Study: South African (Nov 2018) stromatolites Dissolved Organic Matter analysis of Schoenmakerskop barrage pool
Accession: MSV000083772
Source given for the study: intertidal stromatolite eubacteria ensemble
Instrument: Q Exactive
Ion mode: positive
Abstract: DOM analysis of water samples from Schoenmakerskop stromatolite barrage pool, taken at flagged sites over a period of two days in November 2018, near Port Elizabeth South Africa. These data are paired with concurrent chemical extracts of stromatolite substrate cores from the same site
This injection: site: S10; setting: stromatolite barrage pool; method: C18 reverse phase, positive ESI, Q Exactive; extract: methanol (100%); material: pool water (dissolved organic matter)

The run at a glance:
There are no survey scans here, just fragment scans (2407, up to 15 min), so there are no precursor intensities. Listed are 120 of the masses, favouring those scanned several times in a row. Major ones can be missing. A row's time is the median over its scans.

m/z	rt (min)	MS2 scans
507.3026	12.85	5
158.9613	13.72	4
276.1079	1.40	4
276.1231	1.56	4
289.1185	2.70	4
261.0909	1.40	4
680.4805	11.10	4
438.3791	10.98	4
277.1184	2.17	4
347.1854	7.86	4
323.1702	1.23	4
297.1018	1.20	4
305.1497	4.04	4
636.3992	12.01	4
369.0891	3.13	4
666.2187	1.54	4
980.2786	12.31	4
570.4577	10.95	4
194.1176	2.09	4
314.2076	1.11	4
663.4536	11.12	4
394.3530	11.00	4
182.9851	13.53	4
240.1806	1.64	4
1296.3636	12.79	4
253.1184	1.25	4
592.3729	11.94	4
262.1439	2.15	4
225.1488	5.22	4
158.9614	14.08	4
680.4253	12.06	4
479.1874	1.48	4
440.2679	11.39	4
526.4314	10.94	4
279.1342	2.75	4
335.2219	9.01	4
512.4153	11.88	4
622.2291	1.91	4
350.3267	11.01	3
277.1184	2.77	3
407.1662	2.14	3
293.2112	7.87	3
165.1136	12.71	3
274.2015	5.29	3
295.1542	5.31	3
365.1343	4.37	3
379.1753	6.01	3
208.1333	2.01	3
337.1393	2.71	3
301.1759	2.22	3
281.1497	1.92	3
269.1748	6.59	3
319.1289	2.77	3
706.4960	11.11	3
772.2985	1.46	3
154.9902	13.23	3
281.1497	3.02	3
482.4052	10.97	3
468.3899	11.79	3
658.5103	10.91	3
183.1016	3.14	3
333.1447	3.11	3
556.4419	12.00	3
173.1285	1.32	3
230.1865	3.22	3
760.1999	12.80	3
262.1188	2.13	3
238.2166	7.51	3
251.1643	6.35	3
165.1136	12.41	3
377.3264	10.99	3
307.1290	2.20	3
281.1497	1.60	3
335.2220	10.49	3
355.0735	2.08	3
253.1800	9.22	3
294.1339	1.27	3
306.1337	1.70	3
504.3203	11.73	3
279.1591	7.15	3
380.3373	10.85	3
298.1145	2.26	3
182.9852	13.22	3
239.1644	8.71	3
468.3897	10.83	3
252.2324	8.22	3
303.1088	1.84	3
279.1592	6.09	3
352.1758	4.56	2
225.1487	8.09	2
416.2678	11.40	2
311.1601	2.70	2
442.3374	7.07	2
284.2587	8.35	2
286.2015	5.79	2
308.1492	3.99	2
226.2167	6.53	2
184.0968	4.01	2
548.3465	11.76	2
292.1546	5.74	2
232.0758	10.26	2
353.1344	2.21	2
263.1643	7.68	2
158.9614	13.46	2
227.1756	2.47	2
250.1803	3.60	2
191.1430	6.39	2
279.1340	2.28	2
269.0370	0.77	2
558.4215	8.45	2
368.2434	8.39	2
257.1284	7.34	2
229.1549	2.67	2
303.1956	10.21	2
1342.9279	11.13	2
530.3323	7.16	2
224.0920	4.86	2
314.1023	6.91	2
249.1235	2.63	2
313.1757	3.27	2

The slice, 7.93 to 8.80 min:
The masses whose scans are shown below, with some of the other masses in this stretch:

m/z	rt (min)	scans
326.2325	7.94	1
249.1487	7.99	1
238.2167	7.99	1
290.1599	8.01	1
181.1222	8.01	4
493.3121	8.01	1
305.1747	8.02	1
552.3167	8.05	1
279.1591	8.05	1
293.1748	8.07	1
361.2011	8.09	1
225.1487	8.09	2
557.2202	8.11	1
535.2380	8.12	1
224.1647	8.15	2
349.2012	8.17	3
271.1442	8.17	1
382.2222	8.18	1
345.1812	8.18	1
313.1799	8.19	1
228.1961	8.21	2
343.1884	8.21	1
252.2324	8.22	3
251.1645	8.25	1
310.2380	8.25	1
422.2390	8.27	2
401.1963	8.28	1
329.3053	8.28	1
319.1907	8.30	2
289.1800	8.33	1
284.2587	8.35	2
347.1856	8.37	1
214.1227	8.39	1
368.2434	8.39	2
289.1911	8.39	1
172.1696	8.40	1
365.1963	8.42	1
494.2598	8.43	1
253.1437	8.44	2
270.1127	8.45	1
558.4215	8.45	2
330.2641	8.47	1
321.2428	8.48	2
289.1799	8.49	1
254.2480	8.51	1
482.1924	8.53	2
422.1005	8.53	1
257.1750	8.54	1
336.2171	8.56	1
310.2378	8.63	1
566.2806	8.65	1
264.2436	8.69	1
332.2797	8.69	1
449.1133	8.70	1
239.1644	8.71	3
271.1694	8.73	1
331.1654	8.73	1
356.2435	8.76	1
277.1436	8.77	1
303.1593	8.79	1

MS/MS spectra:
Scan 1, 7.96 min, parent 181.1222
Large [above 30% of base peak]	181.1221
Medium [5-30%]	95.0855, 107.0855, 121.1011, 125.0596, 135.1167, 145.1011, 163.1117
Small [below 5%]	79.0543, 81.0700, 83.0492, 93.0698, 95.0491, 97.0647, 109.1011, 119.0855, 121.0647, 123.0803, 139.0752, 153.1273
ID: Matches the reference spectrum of Dihydroactinidiolide. Formula C11H16O2, ion [M+H]+, structure CC1(C)CCCC2(C)OC(=O)C=C12.
Annotated peaks: 79.0543 C6H7+ | 81.0700 C6H9+ | 93.0698 C7H9+ loss of C4H8O2 | 95.0855 C7H11+ loss of C4H6O2 | 97.0647 C6H9O+ loss of C5H8O | 107.0855 C8H11+ loss of C3H6O2 | 109.1011 C8H13+ loss of C3H4O2 | 119.0855 C9H11+ loss of C2H6O2 | 121.0647 C8H9O+ loss of C3H8O | 123.0803 C8H11O+ loss of C3H6O | 125.0596 C7H9O2+ loss of C4H8 | 135.1167 C10H15+ loss of CH2O2 | 139.0752 C8H11O2+ loss of C3H6 | 145.1011 C11H13+ loss of 2 H2O | 153.1273 C10H17O+ loss of CO | 163.1117 C11H15O+ loss of H2O | 181.1221 C11H17O2+ precursor

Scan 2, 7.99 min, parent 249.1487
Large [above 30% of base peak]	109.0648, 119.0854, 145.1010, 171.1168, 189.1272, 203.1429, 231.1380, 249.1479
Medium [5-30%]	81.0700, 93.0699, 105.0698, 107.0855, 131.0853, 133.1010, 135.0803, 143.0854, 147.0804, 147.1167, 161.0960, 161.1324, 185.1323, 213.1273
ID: Composition C15H21O3+; not identified further. (p = 1.00).
Annotated peaks: 81.0700 C6H9+ | 93.0699 C7H9+ | 105.0698 C8H9+ | 107.0855 C8H11+ | 109.0648 C7H9O+ | 119.0854 C9H11+ | 131.0853 C10H11+ | 133.1010 C10H13+ | 135.0803 C9H11O+ | 143.0854 C11H11+ | 145.1010 C11H13+ | 147.0804 C10H11O+ | 147.1167 C11H15+ | 161.0960 C11H13O+ loss of C4H8O2 | 161.1324 C12H17+ loss of C3H4O3 | 171.1168 C13H15+ loss of C2H6O3 | 185.1323 C14H17+ loss of CH2O2 + H2O | 189.1272 C13H17O+ loss of C2H4O2 | 203.1429 C14H19O+ loss of CH2O2 | 213.1273 C15H17O+ loss of 2 H2O | 231.1380 C15H19O2+ loss of H2O | 249.1479 C15H21O3+ precursor

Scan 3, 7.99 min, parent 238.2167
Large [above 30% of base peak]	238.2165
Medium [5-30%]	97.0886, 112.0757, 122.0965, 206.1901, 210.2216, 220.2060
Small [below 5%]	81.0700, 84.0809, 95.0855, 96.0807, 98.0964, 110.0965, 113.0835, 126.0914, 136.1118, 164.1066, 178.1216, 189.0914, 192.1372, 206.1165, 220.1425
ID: Composition C15H28NO+; not identified further. (p = 0.97).
Annotated peaks: 81.0700 C6H9+ | 84.0809 C5H10N+ | 95.0855 C7H11+ | 96.0807 C6H10N+ | 98.0964 C6H12N+ | 110.0965 C7H12N+ | 112.0757 C6H10NO+ | 122.0965 C8H12N+ | 126.0914 C7H12NO+ | 136.1118 C9H14N+ | 206.1901 C14H24N+ loss of CH4O | 210.2216 C14H28N+ loss of CO | 220.2060 C15H26N+ loss of H2O | 238.2165 C15H28NO+ precursor

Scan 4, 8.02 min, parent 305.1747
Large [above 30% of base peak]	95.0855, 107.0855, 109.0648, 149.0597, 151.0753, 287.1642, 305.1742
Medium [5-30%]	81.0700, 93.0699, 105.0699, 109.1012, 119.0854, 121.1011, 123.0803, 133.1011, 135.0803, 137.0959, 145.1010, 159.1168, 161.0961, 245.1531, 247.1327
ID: Composition C18H25O4+; not identified further. (p = 1.00).
Annotated peaks: 81.0700 C6H9+ | 93.0699 C7H9+ | 95.0855 C7H11+ | 105.0699 C8H9+ | 107.0855 C8H11+ | 109.0648 C7H9O+ | 109.1012 C8H13+ | 119.0854 C9H11+ | 123.0803 C8H11O+ | 133.1011 C10H13+ | 135.0803 C9H11O+ | 137.0959 C9H13O+ | 145.1010 C11H13+ | 149.0597 C9H9O2+ | 151.0753 C9H11O2+ | 159.1168 C12H15+ | 161.0961 C11H13O+ | 245.1531 C16H21O2+ loss of C2H4O2 | 247.1327 C15H19O3+ loss of C3H6O | 287.1642 C18H23O3+ loss of H2O | 305.1742 C18H25O4+ precursor

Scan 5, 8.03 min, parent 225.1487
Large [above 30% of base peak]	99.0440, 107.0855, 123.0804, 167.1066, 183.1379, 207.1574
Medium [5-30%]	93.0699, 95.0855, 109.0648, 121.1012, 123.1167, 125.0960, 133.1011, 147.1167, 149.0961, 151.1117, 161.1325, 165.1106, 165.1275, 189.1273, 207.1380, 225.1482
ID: C13H21O3+; most likely C13H20O3 as [M+H]+. No structure assigned. (p = 0.83).
Annotated peaks: 93.0699 C7H9+ | 95.0855 C7H11+ | 99.0440 C5H7O2+ | 107.0855 C8H11+ | 109.0648 C7H9O+ | 123.0804 C8H11O+ | 123.1167 C9H15+ | 125.0960 C8H13O+ | 133.1011 C10H13+ loss of C3H8O3 | 147.1167 C11H15+ loss of C2H6O3 | 149.0961 C10H13O+ loss of C3H8O2 | 151.1117 C10H15O+ loss of C3H6O2 | 161.1325 C12H17+ loss of CH2O2 + H2O | 165.1275 C11H17O+ loss of C2H4O2 | 167.1066 C10H15O2+ loss of C3H6O | 183.1379 C11H19O2+ loss of C2H2O | 189.1273 C13H17O+ loss of 2 H2O | 207.1380 C13H19O2+ loss of H2O | 225.1482 C13H21O3+ precursor

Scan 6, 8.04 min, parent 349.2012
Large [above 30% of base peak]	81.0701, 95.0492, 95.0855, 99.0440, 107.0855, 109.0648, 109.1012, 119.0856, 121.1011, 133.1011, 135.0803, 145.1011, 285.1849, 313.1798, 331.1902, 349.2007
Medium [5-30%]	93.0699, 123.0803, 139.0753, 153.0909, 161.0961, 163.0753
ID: Composition C20H29O5+; not identified further. (p = 1.00).
Annotated peaks: 81.0701 C6H9+ | 93.0699 C7H9+ | 95.0492 C6H7O+ | 95.0855 C7H11+ | 99.0440 C5H7O2+ | 107.0855 C8H11+ | 109.0648 C7H9O+ | 109.1012 C8H13+ | 119.0856 C9H11+ | 123.0803 C8H11O+ | 133.1011 C10H13+ | 135.0803 C9H11O+ | 139.0753 C8H11O2+ | 145.1011 C11H13+ | 153.0909 C9H13O2+ | 161.0961 C11H13O+ | 163.0753 C10H11O2+ | 285.1849 C19H25O2+ loss of CH2O2 + H2O | 313.1798 C20H25O3+ loss of 2 H2O | 331.1902 C20H27O4+ loss of H2O | 349.2007 C20H29O5+ precursor

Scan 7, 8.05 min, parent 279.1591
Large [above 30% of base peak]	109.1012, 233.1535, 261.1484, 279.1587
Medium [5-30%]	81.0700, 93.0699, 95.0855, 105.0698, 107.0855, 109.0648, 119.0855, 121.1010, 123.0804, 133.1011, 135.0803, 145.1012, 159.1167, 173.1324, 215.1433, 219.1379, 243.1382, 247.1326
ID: C16H23O4+; most likely C16H22O4 as [M+H]+. No structure assigned. (p = 0.89).
Annotated peaks: 81.0700 C6H9+ | 93.0699 C7H9+ | 95.0855 C7H11+ | 105.0698 C8H9+ | 107.0855 C8H11+ | 109.0648 C7H9O+ | 109.1012 C8H13+ | 119.0855 C9H11+ | 123.0804 C8H11O+ | 133.1011 C10H13+ | 135.0803 C9H11O+ | 145.1012 C11H13+ | 159.1167 C12H15+ | 173.1324 C13H17+ | 215.1433 C15H19O+ loss of CH2O2 + H2O | 219.1379 C14H19O2+ loss of C2H4O2 | 233.1535 C15H21O2+ loss of CH2O2 | 243.1382 C16H19O2+ loss of 2 H2O | 247.1326 C15H19O3+ loss of CH4O | 261.1484 C16H21O3+ loss of H2O | 279.1587 C16H23O4+ precursor

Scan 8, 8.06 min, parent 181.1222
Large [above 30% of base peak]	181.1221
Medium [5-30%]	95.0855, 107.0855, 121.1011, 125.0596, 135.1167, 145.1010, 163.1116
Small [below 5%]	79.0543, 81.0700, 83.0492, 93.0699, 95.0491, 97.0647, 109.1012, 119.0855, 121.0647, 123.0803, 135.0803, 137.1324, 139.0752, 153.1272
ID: C11H16O2, seen as [M+H]+. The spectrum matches Dihydroactinidiolide, CC1(C)CCCC2(C)OC(=O)C=C12 (MSI level 2).
Annotated peaks: 79.0543 C6H7+ | 81.0700 C6H9+ | 93.0699 C7H9+ loss of C4H8O2 | 95.0855 C7H11+ loss of C4H6O2 | 97.0647 C6H9O+ loss of C5H8O | 107.0855 C8H11+ loss of C3H6O2 | 109.1012 C8H13+ loss of C3H4O2 | 119.0855 C9H11+ loss of C2H6O2 | 121.0647 C8H9O+ loss of C3H8O | 123.0803 C8H11O+ loss of C3H6O | 125.0596 C7H9O2+ loss of C4H8 | 135.1167 C10H15+ loss of CH2O2 | 137.1324 C10H17+ loss of CO2 | 139.0752 C8H11O2+ loss of C3H6 | 145.1010 C11H13+ loss of 2 H2O | 153.1272 C10H17O+ loss of CO | 163.1116 C11H15O+ loss of H2O | 181.1221 C11H17O2+ precursor

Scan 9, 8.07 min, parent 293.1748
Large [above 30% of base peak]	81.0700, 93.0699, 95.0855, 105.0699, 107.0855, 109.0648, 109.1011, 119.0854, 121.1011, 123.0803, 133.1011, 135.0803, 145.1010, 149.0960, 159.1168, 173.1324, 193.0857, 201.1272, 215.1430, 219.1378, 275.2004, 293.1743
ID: Composition C17H25O4+; not identified further. (p = 0.99).
Annotated peaks: 81.0700 C6H9+ | 93.0699 C7H9+ | 95.0855 C7H11+ | 105.0699 C8H9+ | 107.0855 C8H11+ | 109.0648 C7H9O+ | 109.1011 C8H13+ | 119.0854 C9H11+ | 123.0803 C8H11O+ | 133.1011 C10H13+ | 135.0803 C9H11O+ | 145.1010 C11H13+ | 149.0960 C10H13O+ | 159.1168 C12H15+ | 173.1324 C13H17+ | 193.0857 C11H13O3+ | 201.1272 C14H17O+ loss of C3H8O3 | 215.1430 C15H19O+ loss of C2H6O3 | 219.1378 C14H19O2+ loss of C3H6O2 | 293.1743 C17H25O4+ precursor

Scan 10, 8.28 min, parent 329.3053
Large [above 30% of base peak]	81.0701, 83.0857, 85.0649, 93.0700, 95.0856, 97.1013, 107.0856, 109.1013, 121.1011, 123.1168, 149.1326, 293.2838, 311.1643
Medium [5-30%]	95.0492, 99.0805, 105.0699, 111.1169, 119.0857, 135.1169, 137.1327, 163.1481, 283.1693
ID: C20H41O3+; most likely C20H40O3 as [M+H]+. No structure assigned. (p = 0.71).
Annotated peaks: 81.0701 C6H9+ | 83.0857 C6H11+ | 85.0649 C5H9O+ | 93.0700 C7H9+ | 95.0492 C6H7O+ | 95.0856 C7H11+ | 97.1013 C7H13+ | 99.0805 C6H11O+ | 105.0699 C8H9+ | 107.0856 C8H11+ | 109.1013 C8H13+ | 111.1169 C8H15+ | 119.0857 C9H11+ | 123.1168 C9H15+ | 135.1169 C10H15+ | 137.1327 C10H17+ | 149.1326 C11H17+ | 163.1481 C12H19+ | 293.2838 C20H37O+ loss of 2 H2O

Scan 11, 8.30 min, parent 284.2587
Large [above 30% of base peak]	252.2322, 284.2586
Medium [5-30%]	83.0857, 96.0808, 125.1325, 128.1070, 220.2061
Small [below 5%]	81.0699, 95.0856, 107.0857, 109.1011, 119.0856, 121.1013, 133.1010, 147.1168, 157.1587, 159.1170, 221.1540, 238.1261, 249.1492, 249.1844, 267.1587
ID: C17H34NO2+; most likely C17H33NO2 as [M+H]+. No structure assigned. (p = 0.82).
Annotated peaks: 81.0699 C6H9+ | 83.0857 C6H11+ | 95.0856 C7H11+ | 96.0808 C6H10N+ | 107.0857 C8H11+ | 109.1011 C8H13+ | 119.0856 C9H11+ | 125.1325 C9H17+ | 128.1070 C7H14NO+ | 133.1010 C10H13+ | 147.1168 C11H15+ | 157.1587 C10H21O+ | 220.2061 C15H26N+ | 252.2322 C16H30NO+ loss of CH4O | 284.2586 C17H34NO2+ precursor

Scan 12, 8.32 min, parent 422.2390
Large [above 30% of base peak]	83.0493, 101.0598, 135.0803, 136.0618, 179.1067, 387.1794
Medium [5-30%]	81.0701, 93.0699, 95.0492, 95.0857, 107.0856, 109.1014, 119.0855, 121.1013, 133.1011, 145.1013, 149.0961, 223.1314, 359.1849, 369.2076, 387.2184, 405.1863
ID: Best ion formula, uncertain: C19H36NO9+. A better scan would help confirm this. (p = 0.71).
Annotated peaks: 81.0701 C6H9+ | 83.0493 C5H7O+ | 93.0699 C7H9+ | 95.0492 C6H7O+ | 95.0857 C7H11+ | 101.0598 C5H9O2+ | 107.0856 C8H11+ | 109.1014 C8H13+ | 119.0855 C9H11+ | 133.1011 C10H13+ | 135.0803 C9H11O+ | 145.1013 C11H13+ | 149.0961 C10H13O+ | 179.1067 C11H15O2+

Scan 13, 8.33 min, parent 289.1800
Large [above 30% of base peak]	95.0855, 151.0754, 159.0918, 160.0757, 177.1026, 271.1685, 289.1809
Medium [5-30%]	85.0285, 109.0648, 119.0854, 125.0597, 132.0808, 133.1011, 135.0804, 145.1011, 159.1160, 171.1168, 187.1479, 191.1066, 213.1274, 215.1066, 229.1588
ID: Composition C18H25O3+; not identified further. (p = 0.99).
Annotated peaks: 85.0285 C4H5O2+ | 95.0855 C7H11+ | 109.0648 C7H9O+ | 119.0854 C9H11+ | 125.0597 C7H9O2+ | 133.1011 C10H13+ | 135.0804 C9H11O+ | 145.1011 C11H13+ | 151.0754 C9H11O2+ | 159.1160 C12H15+ | 171.1168 C13H15+ | 187.1479 C14H19+ | 191.1066 C12H15O2+ loss of C6H10O | 213.1274 C15H17O+ loss of C3H8O2 | 215.1066 C14H15O2+ loss of C4H10O | 229.1588 C16H21O+ loss of C2H4O2 | 271.1685 C18H23O2+ loss of H2O | 289.1809 C18H25O3+ precursor

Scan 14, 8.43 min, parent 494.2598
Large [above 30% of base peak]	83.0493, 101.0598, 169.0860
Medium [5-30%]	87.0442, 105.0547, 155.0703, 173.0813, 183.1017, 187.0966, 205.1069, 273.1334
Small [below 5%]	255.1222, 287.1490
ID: C22H40NO11+; most likely C22H36O11 as [M+NH4]+. No structure assigned. (p = 0.99).
Annotated peaks: 83.0493 C5H7O+ | 87.0442 C4H7O2+ | 101.0598 C5H9O2+ | 105.0547 C4H9O3+ | 155.0703 C8H11O3+ | 169.0860 C9H13O3+ | 173.0813 C8H13O4+ | 183.1017 C10H15O3+ | 187.0966 C9H15O4+ | 205.1069 C9H17O5+ | 255.1222 C13H19O5+ | 273.1334 C13H21O6+ | 287.1490 C14H23O6+

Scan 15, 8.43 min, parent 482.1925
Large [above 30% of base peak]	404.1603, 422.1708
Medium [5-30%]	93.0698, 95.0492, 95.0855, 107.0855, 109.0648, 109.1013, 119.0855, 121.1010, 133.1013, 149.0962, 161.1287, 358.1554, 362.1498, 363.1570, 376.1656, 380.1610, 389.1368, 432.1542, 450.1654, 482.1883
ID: C25H28N3O7+; most likely C25H27N3O7 as [M+H]+. No structure assigned. (p = 0.87).
Annotated peaks: 93.0698 C7H9+ | 95.0492 C6H7O+ | 95.0855 C7H11+ | 107.0855 C8H11+ | 109.0648 C7H9O+ | 109.1013 C8H13+ | 119.0855 C9H11+ | 133.1013 C10H13+ | 149.0962 C10H13O+ | 161.1287 C7H17N2O2+ | 358.1554 C22H20N3O2+ | 362.1498 C21H20N3O3+ | 376.1656 C22H22N3O3+ | 380.1610 C21H22N3O4+ | 389.1368 C22H19N3O4+• | 404.1603 C23H22N3O4+ loss of C2H6O3 | 422.1708 C23H24N3O5+ loss of C2H4O2 | 432.1542 C24H22N3O5+ | 450.1654 C24H24N3O6+ loss of CH4O | 482.1883 C25H28N3O7+ precursor

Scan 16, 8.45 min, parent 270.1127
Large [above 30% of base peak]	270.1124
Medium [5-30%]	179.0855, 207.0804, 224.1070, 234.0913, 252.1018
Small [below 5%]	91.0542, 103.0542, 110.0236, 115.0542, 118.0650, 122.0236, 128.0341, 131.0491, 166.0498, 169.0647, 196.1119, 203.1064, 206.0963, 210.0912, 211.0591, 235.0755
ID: C16H16NO3+; most likely C16H15NO3 as [M+H]+. No structure assigned. (p = 0.95).
Annotated peaks: 91.0542 C7H7+ | 103.0542 C8H7+ | 110.0236 C5H4NO2+ | 115.0542 C9H7+ | 118.0650 C8H8N+ | 122.0236 C6H4NO2+ | 128.0341 C5H6NO3+ | 131.0491 C9H7O+ | 166.0498 C8H8NO3+ | 169.0647 C12H9O+ | 179.0855 C14H11+ loss of C2H5NO3 | 196.1119 C14H14N+ loss of C2H2O3 | 203.1064 C13H15O2+ loss of C3HNO | 206.0963 C15H12N+ loss of CH2O2 + H2O | 207.0804 C15H11O+ loss of CH5NO2 | 210.0912 C14H12NO+ loss of C2H4O2 | 224.1070 C15H14NO+ loss of CH2O2 | 234.0913 C16H12NO+ loss of 2 H2O | 235.0755 C16H11O2+ loss of H2O + NH3 | 252.1018 C16H14NO2+ loss of H2O | 270.1124 C16H16NO3+ precursor

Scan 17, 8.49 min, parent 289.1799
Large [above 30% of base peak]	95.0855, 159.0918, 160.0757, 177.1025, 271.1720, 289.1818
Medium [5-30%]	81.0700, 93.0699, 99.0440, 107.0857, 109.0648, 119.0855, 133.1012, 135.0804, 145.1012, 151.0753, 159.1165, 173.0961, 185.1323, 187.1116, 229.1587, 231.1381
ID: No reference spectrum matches. Formula: undetermined. Neutral losses: C2H4O2 to 229.1587. Small ions: 159.1165 C12H15+, 151.0753 C9H11O2+, 145.1012 C11H13+, 135.0804 C9H11O+, 133.1012 C10H13+, 119.0855 C9H11+, 109.0648 C7H9O+, 107.0857 C8H11+, 99.0440 C5H7O2+, 95.0855 C7H11+, 93.0699 C7H9+, 81.0700 C6H9+.

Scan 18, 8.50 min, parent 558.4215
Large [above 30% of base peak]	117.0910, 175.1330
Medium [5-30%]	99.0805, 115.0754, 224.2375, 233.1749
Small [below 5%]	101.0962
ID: [M+NH4]+ of C27H56O10; best candidate, uncertain: PPG (9), CC(O)COC(C)COC(C)COC(C)COC(C)COC(C)COC(C)COC(C)COC(C)CO. (p = 0.65).
Possible structures for C27H56O10 [M+NH4]+ (probability): PPG (9), CC(O)COC(C)COC(C)COC(C)COC(C)COC(C)COC(C)COC(C)COC(C)CO (0.65) | other (0.35)
Annotated peaks: 99.0805 C6H11O+ | 101.0962 C6H13O+ | 115.0754 C6H11O2+ | 117.0910 C6H13O2+ | 175.1330 C9H19O3+ | 224.2375 C15H30N+ | 233.1749 C12H25O4+

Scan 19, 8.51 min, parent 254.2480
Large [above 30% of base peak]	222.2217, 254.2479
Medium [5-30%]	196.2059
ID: Composition C16H32NO+; not identified further. (p = 0.97).
Annotated peaks: 196.2059 C13H26N+ loss of C3H6O | 222.2217 C15H28N+ loss of CH4O | 254.2479 C16H32NO+ precursor

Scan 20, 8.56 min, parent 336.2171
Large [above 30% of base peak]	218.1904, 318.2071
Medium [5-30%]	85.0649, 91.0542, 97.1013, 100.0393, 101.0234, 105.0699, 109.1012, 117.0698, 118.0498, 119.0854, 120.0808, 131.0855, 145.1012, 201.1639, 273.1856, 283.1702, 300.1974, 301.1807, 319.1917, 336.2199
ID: Composition C19H30NO4+; not identified further. (p = 1.00).
Annotated peaks: 85.0649 C5H9O+ | 91.0542 C7H7+ | 97.1013 C7H13+ | 100.0393 C4H6NO2+ | 101.0234 C4H5O3+ | 105.0699 C8H9+ | 109.1012 C8H13+ | 117.0698 C9H9+ | 118.0498 C4H8NO3+ | 119.0854 C9H11+ | 120.0808 C8H10N+ | 131.0855 C10H11+ | 145.1012 C11H13+ | 201.1639 C15H21+ | 218.1904 C15H24N+ | 273.1856 C18H25O2+ loss of CH5NO2 | 301.1807 C19H25O3+ loss of H2O + NH3 | 318.2071 C19H28NO3+ loss of H2O | 336.2199 C19H30NO4+ precursor

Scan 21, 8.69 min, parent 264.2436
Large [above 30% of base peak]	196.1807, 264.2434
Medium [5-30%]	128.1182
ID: Composition C16H30N3+; not identified further. (p = 0.98).
Annotated peaks: 128.1182 C6H14N3+ | 196.1807 C11H22N3+ loss of C5H8 | 264.2434 C16H30N3+ precursor

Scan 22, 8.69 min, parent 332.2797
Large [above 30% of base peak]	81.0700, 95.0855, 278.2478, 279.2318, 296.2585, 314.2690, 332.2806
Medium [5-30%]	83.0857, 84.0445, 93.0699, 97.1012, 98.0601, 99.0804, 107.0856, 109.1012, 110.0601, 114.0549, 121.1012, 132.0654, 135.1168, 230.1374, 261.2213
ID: C18H38NO4+; most likely C18H37NO4 as [M+H]+. No structure assigned. (p = 0.92).
Annotated peaks: 81.0700 C6H9+ | 83.0857 C6H11+ | 84.0445 C4H6NO+ | 93.0699 C7H9+ | 95.0855 C7H11+ | 97.1012 C7H13+ | 98.0601 C5H8NO+ | 99.0804 C6H11O+ | 107.0856 C8H11+ | 109.1012 C8H13+ | 110.0601 C6H8NO+ | 114.0549 C5H8NO2+ | 132.0654 C5H10NO3+ | 135.1168 C10H15+ | 261.2213 C18H29O+ | 278.2478 C18H32NO+ loss of 3 H2O | 279.2318 C18H31O2+ loss of 2 H2O + NH3 | 296.2585 C18H34NO2+ loss of 2 H2O | 314.2690 C18H36NO3+ loss of H2O | 332.2806 C18H38NO4+ precursor

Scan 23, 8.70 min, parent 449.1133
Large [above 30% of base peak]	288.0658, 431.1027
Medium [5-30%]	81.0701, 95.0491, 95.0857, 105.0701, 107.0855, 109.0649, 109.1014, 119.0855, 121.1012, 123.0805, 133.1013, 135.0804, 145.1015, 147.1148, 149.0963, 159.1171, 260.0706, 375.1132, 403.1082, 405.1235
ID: C27H17N2O5+; most likely C27H16N2O5 as [M+H]+. No structure assigned. (p = 0.83).
Annotated peaks: 260.0706 C17H10NO2+ | 288.0658 C18H10NO3+ | 375.1132 C25H15N2O2+ loss of C2H2O3 | 403.1082 C26H15N2O3+ loss of CH2O2 | 405.1235 C26H17N2O3+ loss of CO2 | 431.1027 C27H15N2O4+ loss of H2O

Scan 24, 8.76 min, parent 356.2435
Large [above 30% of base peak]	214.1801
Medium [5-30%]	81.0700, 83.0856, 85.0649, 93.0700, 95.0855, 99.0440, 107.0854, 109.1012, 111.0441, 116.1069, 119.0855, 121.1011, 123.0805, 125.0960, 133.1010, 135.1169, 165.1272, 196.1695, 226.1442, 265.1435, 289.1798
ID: Best ion formula, uncertain: C19H34NO5+. (p = 0.79).
Annotated peaks: 81.0700 C6H9+ | 83.0856 C6H11+ | 85.0649 C5H9O+ | 93.0700 C7H9+ | 95.0855 C7H11+ | 99.0440 C5H7O2+ | 107.0854 C8H11+ | 109.1012 C8H13+ | 111.0441 C6H7O2+ | 119.0855 C9H11+ | 123.0805 C8H11O+ | 125.0960 C8H13O+ | 133.1010 C10H13+ | 135.1169 C10H15+ | 165.1272 C11H17O+ | 196.1695 C12H22NO+ | 214.1801 C12H24NO2+ | 226.1442 C12H20NO3+ | 289.1798 C18H25O3+

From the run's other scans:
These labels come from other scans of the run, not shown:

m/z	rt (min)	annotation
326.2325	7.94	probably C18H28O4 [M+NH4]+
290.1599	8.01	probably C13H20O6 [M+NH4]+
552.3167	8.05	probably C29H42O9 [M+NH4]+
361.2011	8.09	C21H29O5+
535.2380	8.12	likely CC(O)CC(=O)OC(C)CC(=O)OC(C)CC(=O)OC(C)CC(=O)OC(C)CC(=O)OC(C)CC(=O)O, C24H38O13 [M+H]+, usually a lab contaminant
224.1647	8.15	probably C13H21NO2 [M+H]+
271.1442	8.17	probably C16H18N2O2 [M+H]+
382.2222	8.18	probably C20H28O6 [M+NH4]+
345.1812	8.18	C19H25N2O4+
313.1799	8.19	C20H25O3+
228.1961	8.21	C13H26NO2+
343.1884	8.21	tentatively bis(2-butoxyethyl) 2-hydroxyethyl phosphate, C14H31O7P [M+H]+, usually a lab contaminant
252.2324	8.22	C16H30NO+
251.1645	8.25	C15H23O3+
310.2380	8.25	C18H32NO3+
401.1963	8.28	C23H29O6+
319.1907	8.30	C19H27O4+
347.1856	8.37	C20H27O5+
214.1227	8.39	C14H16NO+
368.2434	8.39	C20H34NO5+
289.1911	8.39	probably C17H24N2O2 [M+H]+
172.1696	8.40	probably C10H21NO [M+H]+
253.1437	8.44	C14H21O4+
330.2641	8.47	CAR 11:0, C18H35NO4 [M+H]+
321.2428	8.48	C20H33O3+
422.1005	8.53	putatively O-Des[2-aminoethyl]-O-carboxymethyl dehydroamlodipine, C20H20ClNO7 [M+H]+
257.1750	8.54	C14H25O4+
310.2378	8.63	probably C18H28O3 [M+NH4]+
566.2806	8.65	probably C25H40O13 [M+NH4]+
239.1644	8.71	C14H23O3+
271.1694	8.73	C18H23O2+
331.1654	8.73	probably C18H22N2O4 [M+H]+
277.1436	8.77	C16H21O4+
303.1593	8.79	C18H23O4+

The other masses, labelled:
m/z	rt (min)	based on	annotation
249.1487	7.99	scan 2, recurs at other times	C15H21O3+ (perhaps background, or a peak's tail)
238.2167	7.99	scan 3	C15H28NO+
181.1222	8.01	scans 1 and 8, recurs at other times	putatively Dihydroactinidiolide, C11H16O2 [M+H]+ (perhaps background, or a peak's tail)
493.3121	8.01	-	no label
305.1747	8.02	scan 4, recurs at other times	C18H25O4+ (perhaps background, or a peak's tail)
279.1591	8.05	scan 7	probably C16H22O4 [M+H]+
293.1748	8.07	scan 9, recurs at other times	C17H25O4+ (perhaps background, or a peak's tail)
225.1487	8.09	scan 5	probably C13H20O3 [M+H]+
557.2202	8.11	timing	probably [M+Na]+ of the molecule that gives 535.2380 (C24H38O13), usually a lab contaminant
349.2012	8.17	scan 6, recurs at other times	C20H29O5+ (perhaps background, or a peak's tail)
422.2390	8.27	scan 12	tentatively C19H36NO9+
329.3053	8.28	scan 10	probably C20H40O3 [M+H]+
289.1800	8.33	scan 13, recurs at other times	C18H25O3+ (perhaps background, or a peak's tail)
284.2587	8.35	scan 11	probably C17H33NO2 [M+H]+
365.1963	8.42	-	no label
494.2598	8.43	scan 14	probably C22H36O11 [M+NH4]+
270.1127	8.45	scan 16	probably C16H15NO3 [M+H]+
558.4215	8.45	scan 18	tentatively PPG (9), C27H56O10 [M+NH4]+, usually a lab contaminant
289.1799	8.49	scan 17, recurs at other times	no label (perhaps background, or a peak's tail)
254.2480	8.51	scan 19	C16H32NO+
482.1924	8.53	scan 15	probably C25H27N3O7 [M+H]+
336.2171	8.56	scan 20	C19H30NO4+
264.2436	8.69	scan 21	C16H30N3+
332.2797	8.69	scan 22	probably C18H37NO4 [M+H]+
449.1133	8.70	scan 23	probably C27H16N2O5 [M+H]+
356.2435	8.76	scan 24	tentatively C19H34NO5+

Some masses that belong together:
- At 8.12 min, 2 masses probably come from one molecule, likely CC(O)CC(=O)OC(C)CC(=O)OC(C)CC(=O)OC(C)CC(=O)OC(C)CC(=O)OC(C)CC(=O)O (C24H38O13), usually a lab contaminant: 535.2380 [M+H]+ and 557.2202 [M+Na]+.